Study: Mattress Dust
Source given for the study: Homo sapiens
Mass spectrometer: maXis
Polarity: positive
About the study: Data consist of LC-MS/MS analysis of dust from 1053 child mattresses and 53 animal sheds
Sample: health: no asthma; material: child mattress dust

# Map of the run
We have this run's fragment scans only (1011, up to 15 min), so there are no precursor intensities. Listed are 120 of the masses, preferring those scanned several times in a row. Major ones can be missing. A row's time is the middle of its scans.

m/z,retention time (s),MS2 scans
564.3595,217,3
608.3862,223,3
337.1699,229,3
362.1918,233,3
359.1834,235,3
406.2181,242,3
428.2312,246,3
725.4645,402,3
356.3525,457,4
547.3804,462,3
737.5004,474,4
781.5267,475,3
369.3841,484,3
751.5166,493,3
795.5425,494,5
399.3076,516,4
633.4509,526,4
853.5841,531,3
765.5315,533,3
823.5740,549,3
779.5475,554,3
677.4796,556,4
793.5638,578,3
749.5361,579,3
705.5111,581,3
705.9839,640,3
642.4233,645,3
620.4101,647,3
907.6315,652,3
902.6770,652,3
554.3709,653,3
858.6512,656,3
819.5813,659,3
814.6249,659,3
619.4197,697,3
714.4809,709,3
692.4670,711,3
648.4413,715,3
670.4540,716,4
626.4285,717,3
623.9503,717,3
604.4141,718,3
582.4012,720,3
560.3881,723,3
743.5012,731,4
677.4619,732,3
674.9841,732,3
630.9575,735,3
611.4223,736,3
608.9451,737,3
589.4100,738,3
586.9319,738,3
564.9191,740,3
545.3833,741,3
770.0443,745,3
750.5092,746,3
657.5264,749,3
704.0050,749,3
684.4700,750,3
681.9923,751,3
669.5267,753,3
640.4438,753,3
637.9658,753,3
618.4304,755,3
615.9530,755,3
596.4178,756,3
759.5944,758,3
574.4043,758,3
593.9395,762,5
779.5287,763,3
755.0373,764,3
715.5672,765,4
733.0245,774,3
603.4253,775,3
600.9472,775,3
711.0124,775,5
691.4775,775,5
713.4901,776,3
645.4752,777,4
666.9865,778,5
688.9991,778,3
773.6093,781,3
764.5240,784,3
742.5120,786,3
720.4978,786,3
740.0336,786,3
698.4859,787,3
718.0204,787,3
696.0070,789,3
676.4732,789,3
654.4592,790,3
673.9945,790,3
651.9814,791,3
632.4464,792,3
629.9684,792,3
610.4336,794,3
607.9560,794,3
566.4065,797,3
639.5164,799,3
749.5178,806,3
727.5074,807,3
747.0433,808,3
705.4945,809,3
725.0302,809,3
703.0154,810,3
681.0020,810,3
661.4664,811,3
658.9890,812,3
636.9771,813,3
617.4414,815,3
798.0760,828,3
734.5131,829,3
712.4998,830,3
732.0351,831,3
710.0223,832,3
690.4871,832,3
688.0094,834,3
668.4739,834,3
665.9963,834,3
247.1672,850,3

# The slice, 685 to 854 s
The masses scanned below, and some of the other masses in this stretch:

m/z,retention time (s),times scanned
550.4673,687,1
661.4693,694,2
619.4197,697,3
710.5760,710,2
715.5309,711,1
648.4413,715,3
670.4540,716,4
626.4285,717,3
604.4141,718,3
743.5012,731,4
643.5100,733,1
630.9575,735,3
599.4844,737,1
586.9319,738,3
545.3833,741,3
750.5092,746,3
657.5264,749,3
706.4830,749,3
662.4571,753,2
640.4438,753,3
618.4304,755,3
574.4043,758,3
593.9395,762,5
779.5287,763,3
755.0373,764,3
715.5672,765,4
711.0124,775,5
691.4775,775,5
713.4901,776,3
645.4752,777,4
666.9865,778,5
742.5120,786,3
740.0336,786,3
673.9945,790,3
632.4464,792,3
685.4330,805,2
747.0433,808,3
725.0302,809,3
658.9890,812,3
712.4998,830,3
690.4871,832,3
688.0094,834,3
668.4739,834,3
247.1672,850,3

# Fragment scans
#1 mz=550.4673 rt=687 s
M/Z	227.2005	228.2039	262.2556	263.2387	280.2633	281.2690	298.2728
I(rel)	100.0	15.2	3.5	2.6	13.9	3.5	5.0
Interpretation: Ranked ion formulas (unconfirmed): C37H60NO2+, score 0.13.

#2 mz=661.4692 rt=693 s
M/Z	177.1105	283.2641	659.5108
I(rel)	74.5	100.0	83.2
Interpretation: Tentative composition C34H70KO9+. Another ion of the same compound would help confirm this. Estimated probability 0.51.
Assigned peaks:
283.2641 C18H35O2+

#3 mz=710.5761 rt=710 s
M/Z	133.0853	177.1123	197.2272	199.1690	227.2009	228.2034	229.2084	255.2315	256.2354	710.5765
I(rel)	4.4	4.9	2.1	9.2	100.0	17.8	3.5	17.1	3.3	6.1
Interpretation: Likely formula C38H76O10 ([M+NH4]+, ion C38H80NO10+). Estimated probability 0.92.
Assigned peaks:
199.1690 C12H23O2+
227.2009 C14H27O2+
255.2315 C16H31O2+
710.5765 C38H80NO10+ precursor
Possible structures for C38H76O10 [M+NH4]+ (probability):
0.21 CCCCCCCCCCCC(=O)OCCOCCOCCOCCOCCOCCOCCOCCOCCCCCCCCCC
0.07 CCCCCCCCCCCCCC(=O)OCCOCCOCCOCCOCCOCCOCCOCCOCCCCCCCC (in silico)
0.72 none of these

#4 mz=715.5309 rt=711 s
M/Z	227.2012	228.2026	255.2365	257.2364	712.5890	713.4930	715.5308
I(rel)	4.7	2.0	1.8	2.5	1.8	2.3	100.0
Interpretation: Elutes with scan 3, and together they fit one molecule, C38H76O10, as [M+NH4]+ there and [M+Na]+ here. The ion is then C38H76NaO10+.

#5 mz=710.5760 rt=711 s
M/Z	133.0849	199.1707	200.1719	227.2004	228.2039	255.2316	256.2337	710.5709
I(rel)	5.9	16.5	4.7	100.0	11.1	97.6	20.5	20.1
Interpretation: Likely formula C38H76O10 ([M+NH4]+, ion C38H80NO10+). Estimated probability 0.94.
Assigned peaks:
199.1707 C12H23O2+
227.2004 C14H27O2+
255.2316 C16H31O2+
710.5709 C38H80NO10+ precursor
Possible structures for C38H76O10 [M+NH4]+ (probability):
0.21 CCCCCCCCCCCC(=O)OCCOCCOCCOCCOCCOCCOCCOCCOCCCCCCCCCC
0.07 CCCCCCCCCCCCCC(=O)OCCOCCOCCOCCOCCOCCOCCOCCOCCCCCCCC (in silico)
0.72 none of these

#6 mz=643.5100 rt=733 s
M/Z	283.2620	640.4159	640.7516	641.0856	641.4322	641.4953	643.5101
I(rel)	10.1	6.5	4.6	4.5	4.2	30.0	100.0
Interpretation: Ranked ion formulas (unconfirmed): C44H67O3+, score 0.11.

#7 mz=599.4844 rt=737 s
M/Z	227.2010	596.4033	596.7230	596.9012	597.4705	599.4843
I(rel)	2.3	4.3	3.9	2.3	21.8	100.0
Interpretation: Tentative composition C35H67O7+. This scan alone may not settle the call.

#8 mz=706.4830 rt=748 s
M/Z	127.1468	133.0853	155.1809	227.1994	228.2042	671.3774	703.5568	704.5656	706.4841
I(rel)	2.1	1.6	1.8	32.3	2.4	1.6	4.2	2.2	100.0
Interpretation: By mass alone: 155.1809 C11H23+, 127.1468 C9H19+.

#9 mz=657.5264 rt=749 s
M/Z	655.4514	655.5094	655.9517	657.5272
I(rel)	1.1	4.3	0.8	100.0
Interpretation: Tentative composition C40H74KO4+. Another ion of the same compound would help confirm this.

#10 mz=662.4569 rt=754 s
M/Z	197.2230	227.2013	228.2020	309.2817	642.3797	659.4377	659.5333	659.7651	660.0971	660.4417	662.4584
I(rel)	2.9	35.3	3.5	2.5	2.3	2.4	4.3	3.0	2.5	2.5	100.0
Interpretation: Ranked ion formulas (unconfirmed): C45H60NO3+, score 0.11.

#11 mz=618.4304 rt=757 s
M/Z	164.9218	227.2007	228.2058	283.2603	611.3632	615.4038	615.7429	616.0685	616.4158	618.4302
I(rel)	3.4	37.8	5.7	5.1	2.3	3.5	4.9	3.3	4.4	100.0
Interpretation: Ranked ion formulas (unconfirmed): C43H56NO2+, score 0.10.

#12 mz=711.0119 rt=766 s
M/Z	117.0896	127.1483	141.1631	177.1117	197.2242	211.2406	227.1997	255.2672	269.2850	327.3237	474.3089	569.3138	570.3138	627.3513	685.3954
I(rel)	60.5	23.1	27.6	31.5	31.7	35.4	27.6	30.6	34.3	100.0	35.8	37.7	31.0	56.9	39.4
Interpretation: By mass alone: 141.1631 C10H21+, 127.1483 C9H19+.

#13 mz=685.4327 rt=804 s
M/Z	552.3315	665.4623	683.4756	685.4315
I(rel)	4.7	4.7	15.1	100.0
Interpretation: The ion is C42H63NaO4P+. Another ion of the same compound would help confirm this.

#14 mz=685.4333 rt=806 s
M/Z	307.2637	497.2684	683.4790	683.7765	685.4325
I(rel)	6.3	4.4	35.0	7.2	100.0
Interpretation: The ion is C42H63NaO4P+. Another ion of the same compound would help confirm this.

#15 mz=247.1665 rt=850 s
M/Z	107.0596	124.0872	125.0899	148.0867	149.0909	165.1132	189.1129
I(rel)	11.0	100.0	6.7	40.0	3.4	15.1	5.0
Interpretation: Tentative composition C12H19N6+. Estimated probability 0.74.
Assigned peaks:
107.0596 C6H7N2+
124.0872 C6H10N3+
148.0867 C8H10N3+ (loss of C4H9N3)
165.1132 C8H13N4+ (loss of C4H6N2)
189.1129 C10H13N4+ (loss of C2H6N2)

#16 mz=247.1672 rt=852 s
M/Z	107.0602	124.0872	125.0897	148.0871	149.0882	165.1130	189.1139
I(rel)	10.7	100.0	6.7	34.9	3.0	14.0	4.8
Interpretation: Tentative composition C12H19N6+. Estimated probability 0.74.
Assigned peaks:
107.0602 C6H7N2+
124.0872 C6H10N3+
148.0871 C8H10N3+ (loss of C4H9N3)
165.1130 C8H13N4+ (loss of C4H6N2)
189.1139 C10H13N4+ (loss of C2H6N2)

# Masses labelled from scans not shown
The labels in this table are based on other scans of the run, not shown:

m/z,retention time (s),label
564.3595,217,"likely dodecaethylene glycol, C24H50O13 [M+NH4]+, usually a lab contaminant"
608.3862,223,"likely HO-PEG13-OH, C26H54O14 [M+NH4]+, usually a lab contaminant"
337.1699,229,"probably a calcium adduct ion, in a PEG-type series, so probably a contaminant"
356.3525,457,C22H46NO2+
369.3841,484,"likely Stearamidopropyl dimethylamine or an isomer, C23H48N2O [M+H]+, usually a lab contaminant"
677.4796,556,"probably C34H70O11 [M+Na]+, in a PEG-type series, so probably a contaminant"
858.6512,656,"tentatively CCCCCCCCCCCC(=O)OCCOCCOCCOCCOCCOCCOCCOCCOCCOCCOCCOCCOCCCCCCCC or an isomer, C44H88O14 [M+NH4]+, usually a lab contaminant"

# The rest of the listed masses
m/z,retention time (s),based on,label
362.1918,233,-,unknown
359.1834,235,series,"probably a PEG-type polymer or detergent, one of a series with steps of C2H4O"
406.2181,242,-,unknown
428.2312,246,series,"probably a PEG-type polymer or detergent, one of a series with steps of C2H4O"
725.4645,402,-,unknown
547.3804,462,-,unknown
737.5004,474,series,"probably a PEG-type polymer or detergent, one of a series with steps of C2H4O"
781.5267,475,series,"probably a PEG-type polymer or detergent, one of a series with steps of C2H4O"
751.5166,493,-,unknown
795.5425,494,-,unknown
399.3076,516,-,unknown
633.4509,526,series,"probably a PEG-type polymer or detergent, one of a series with steps of C2H4O"
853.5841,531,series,"probably a PEG-type polymer or detergent, one of a series with steps of C2H4O"
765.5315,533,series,"probably a PEG-type polymer or detergent, one of a series with steps of C2H4O"
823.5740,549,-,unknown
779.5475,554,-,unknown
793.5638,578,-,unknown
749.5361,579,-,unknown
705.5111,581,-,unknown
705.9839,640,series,"probably a PEG-type polymer or detergent, one of a series with steps of C2H4O"
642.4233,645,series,"probably a PEG-type polymer or detergent, one of a series with steps of C2H4O"
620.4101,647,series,"probably a PEG-type polymer or detergent, one of a series with steps of C2H4O"
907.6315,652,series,"probably a PEG-type polymer or detergent, one of a series with steps of C2H4O"
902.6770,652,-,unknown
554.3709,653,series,"probably a PEG-type polymer or detergent, one of a series with steps of C2H4O"
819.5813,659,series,"probably a PEG-type polymer or detergent, one of a series with steps of C2H4O"
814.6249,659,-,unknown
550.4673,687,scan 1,unknown
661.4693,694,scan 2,tentatively C34H70KO9+
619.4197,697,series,"probably a PEG-type polymer or detergent, one of a series with steps of C2H4O"
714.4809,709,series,"probably a PEG-type polymer or detergent, one of a series with steps of C2H4O"
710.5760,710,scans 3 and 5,probably C38H76O10 [M+NH4]+
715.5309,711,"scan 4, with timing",probably [M+Na]+ of the molecule that gives 710.5760 (C38H76O10)
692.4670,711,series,"probably a PEG-type polymer or detergent, one of a series with steps of C2H4O"
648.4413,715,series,"probably a PEG-type polymer or detergent, one of a series with steps of C2H4O"
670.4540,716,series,"probably a PEG-type polymer or detergent, one of a series with steps of C2H4O"
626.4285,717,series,"probably a PEG-type polymer or detergent, one of a series with steps of C2H4O"
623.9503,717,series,"probably a PEG-type polymer or detergent, one of a series with steps of C2H4O"
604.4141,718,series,"probably a PEG-type polymer or detergent, one of a series with steps of C2H4O"
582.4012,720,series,"probably a PEG-type polymer or detergent, one of a series with steps of C2H4O"
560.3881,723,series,"probably a PEG-type polymer or detergent, one of a series with steps of C2H4O"
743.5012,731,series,"probably a PEG-type polymer or detergent, one of a series with steps of C2H4O"
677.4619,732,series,"probably a PEG-type polymer or detergent, one of a series with steps of C2H4O"
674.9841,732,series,"probably a PEG-type polymer or detergent, one of a series with steps of C2H4O"
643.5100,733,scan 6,unknown
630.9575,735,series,"probably a PEG-type polymer or detergent, one of a series with steps of C2H4O"
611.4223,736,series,"probably a PEG-type polymer or detergent, one of a series with steps of C2H4O"
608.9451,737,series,"probably a PEG-type polymer or detergent, one of a series with steps of C2H4O"
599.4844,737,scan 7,tentatively C35H67O7+
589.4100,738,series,"probably a PEG-type polymer or detergent, one of a series with steps of C2H4O"
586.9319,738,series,"probably a PEG-type polymer or detergent, one of a series with steps of C2H4O"
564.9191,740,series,"probably a PEG-type polymer or detergent, one of a series with steps of C2H4O"
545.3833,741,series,"probably a PEG-type polymer or detergent, one of a series with steps of C2H4O"
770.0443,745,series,"probably a PEG-type polymer or detergent, one of a series with steps of C2H4O"
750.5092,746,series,"probably a PEG-type polymer or detergent, one of a series with steps of C2H4O"
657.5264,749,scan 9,tentatively C40H74KO4+
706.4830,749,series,"probably a PEG-type polymer or detergent, one of a series with steps of C2H4O"
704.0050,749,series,"probably a PEG-type polymer or detergent, one of a series with steps of C2H4O"
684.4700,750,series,"probably a PEG-type polymer or detergent, one of a series with steps of C2H4O"
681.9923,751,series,"probably a PEG-type polymer or detergent, one of a series with steps of C2H4O"
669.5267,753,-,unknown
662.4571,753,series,"probably a PEG-type polymer or detergent, one of a series with steps of C2H4O"
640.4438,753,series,"probably a PEG-type polymer or detergent, one of a series with steps of C2H4O"
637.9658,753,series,"probably a PEG-type polymer or detergent, one of a series with steps of C2H4O"
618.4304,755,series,"probably a PEG-type polymer or detergent, one of a series with steps of C2H4O"
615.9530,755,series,"probably a PEG-type polymer or detergent, one of a series with steps of C2H4O"
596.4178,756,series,"probably a PEG-type polymer or detergent, one of a series with steps of C2H4O"
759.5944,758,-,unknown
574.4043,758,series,"probably a PEG-type polymer or detergent, one of a series with steps of C2H4O"
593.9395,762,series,"probably a PEG-type polymer or detergent, one of a series with steps of C2H4O"
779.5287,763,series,"probably a PEG-type polymer or detergent, one of a series with steps of C2H4O"
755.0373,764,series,"probably a PEG-type polymer or detergent, one of a series with steps of C2H4O"
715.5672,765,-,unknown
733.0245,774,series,"probably a PEG-type polymer or detergent, one of a series with steps of C2H4O"
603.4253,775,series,"probably a PEG-type polymer or detergent, one of a series with steps of C2H4O"
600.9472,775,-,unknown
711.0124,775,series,"probably a PEG-type polymer or detergent, one of a series with steps of C2H4O"
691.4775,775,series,"probably a PEG-type polymer or detergent, one of a series with steps of C2H4O"
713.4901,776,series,"probably a PEG-type polymer or detergent, one of a series with steps of C2H4O"
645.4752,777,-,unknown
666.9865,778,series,"probably a PEG-type polymer or detergent, one of a series with steps of C2H4O"
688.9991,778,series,"probably a PEG-type polymer or detergent, one of a series with steps of C2H4O"
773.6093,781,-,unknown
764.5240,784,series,"probably a PEG-type polymer or detergent, one of a series with steps of C2H4O"
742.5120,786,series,"probably a PEG-type polymer or detergent, one of a series with steps of C2H4O"
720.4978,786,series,"probably a PEG-type polymer or detergent, one of a series with steps of C2H4O"
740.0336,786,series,"probably a PEG-type polymer or detergent, one of a series with steps of C2H4O"
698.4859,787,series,"probably a PEG-type polymer or detergent, one of a series with steps of C2H4O"
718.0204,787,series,"probably a PEG-type polymer or detergent, one of a series with steps of C2H4O"
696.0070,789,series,"probably a PEG-type polymer or detergent, one of a series with steps of C2H4O"
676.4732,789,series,"probably a PEG-type polymer or detergent, one of a series with steps of C2H4O"
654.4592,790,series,"probably a PEG-type polymer or detergent, one of a series with steps of C2H4O"
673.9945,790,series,"probably a PEG-type polymer or detergent, one of a series with steps of C2H4O"
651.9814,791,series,"probably a PEG-type polymer or detergent, one of a series with steps of C2H4O"
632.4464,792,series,"probably a PEG-type polymer or detergent, one of a series with steps of C2H4O"
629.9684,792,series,"probably a PEG-type polymer or detergent, one of a series with steps of C2H4O"
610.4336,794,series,"probably a PEG-type polymer or detergent, one of a series with steps of C2H4O"
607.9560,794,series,"probably a PEG-type polymer or detergent, one of a series with steps of C2H4O"
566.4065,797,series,"probably a PEG-type polymer or detergent, one of a series with steps of C2H4O"
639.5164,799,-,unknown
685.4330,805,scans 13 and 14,probably C42H63NaO4P+
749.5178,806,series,"probably a PEG-type polymer or detergent, one of a series with steps of C2H4O"
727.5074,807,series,"probably a PEG-type polymer or detergent, one of a series with steps of C2H4O"
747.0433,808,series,"probably a PEG-type polymer or detergent, one of a series with steps of C2H4O"
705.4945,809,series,"probably a PEG-type polymer or detergent, one of a series with steps of C2H4O"
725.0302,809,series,"probably a PEG-type polymer or detergent, one of a series with steps of C2H4O"
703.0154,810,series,"probably a PEG-type polymer or detergent, one of a series with steps of C2H4O"
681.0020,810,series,"probably a PEG-type polymer or detergent, one of a series with steps of C2H4O"
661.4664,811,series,"probably a PEG-type polymer or detergent, one of a series with steps of C2H4O"
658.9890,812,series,"probably a PEG-type polymer or detergent, one of a series with steps of C2H4O"
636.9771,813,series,"probably a PEG-type polymer or detergent, one of a series with steps of C2H4O"
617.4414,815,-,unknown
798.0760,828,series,"probably a PEG-type polymer or detergent, one of a series with steps of C2H4O"
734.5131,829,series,"probably a PEG-type polymer or detergent, one of a series with steps of C2H4O"
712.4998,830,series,"probably a PEG-type polymer or detergent, one of a series with steps of C2H4O"
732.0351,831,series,"probably a PEG-type polymer or detergent, one of a series with steps of C2H4O"
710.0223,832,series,"probably a PEG-type polymer or detergent, one of a series with steps of C2H4O"
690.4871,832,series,"probably a PEG-type polymer or detergent, one of a series with steps of C2H4O"
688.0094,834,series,"probably a PEG-type polymer or detergent, one of a series with steps of C2H4O"
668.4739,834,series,"probably a PEG-type polymer or detergent, one of a series with steps of C2H4O"
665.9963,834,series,"probably a PEG-type polymer or detergent, one of a series with steps of C2H4O"
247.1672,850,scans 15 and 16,tentatively C12H19N6+

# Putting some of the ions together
- At 710 s, 2 masses probably come from one molecule, C38H76O10: 710.5760 [M+NH4]+ and 715.5309 [M+Na]+.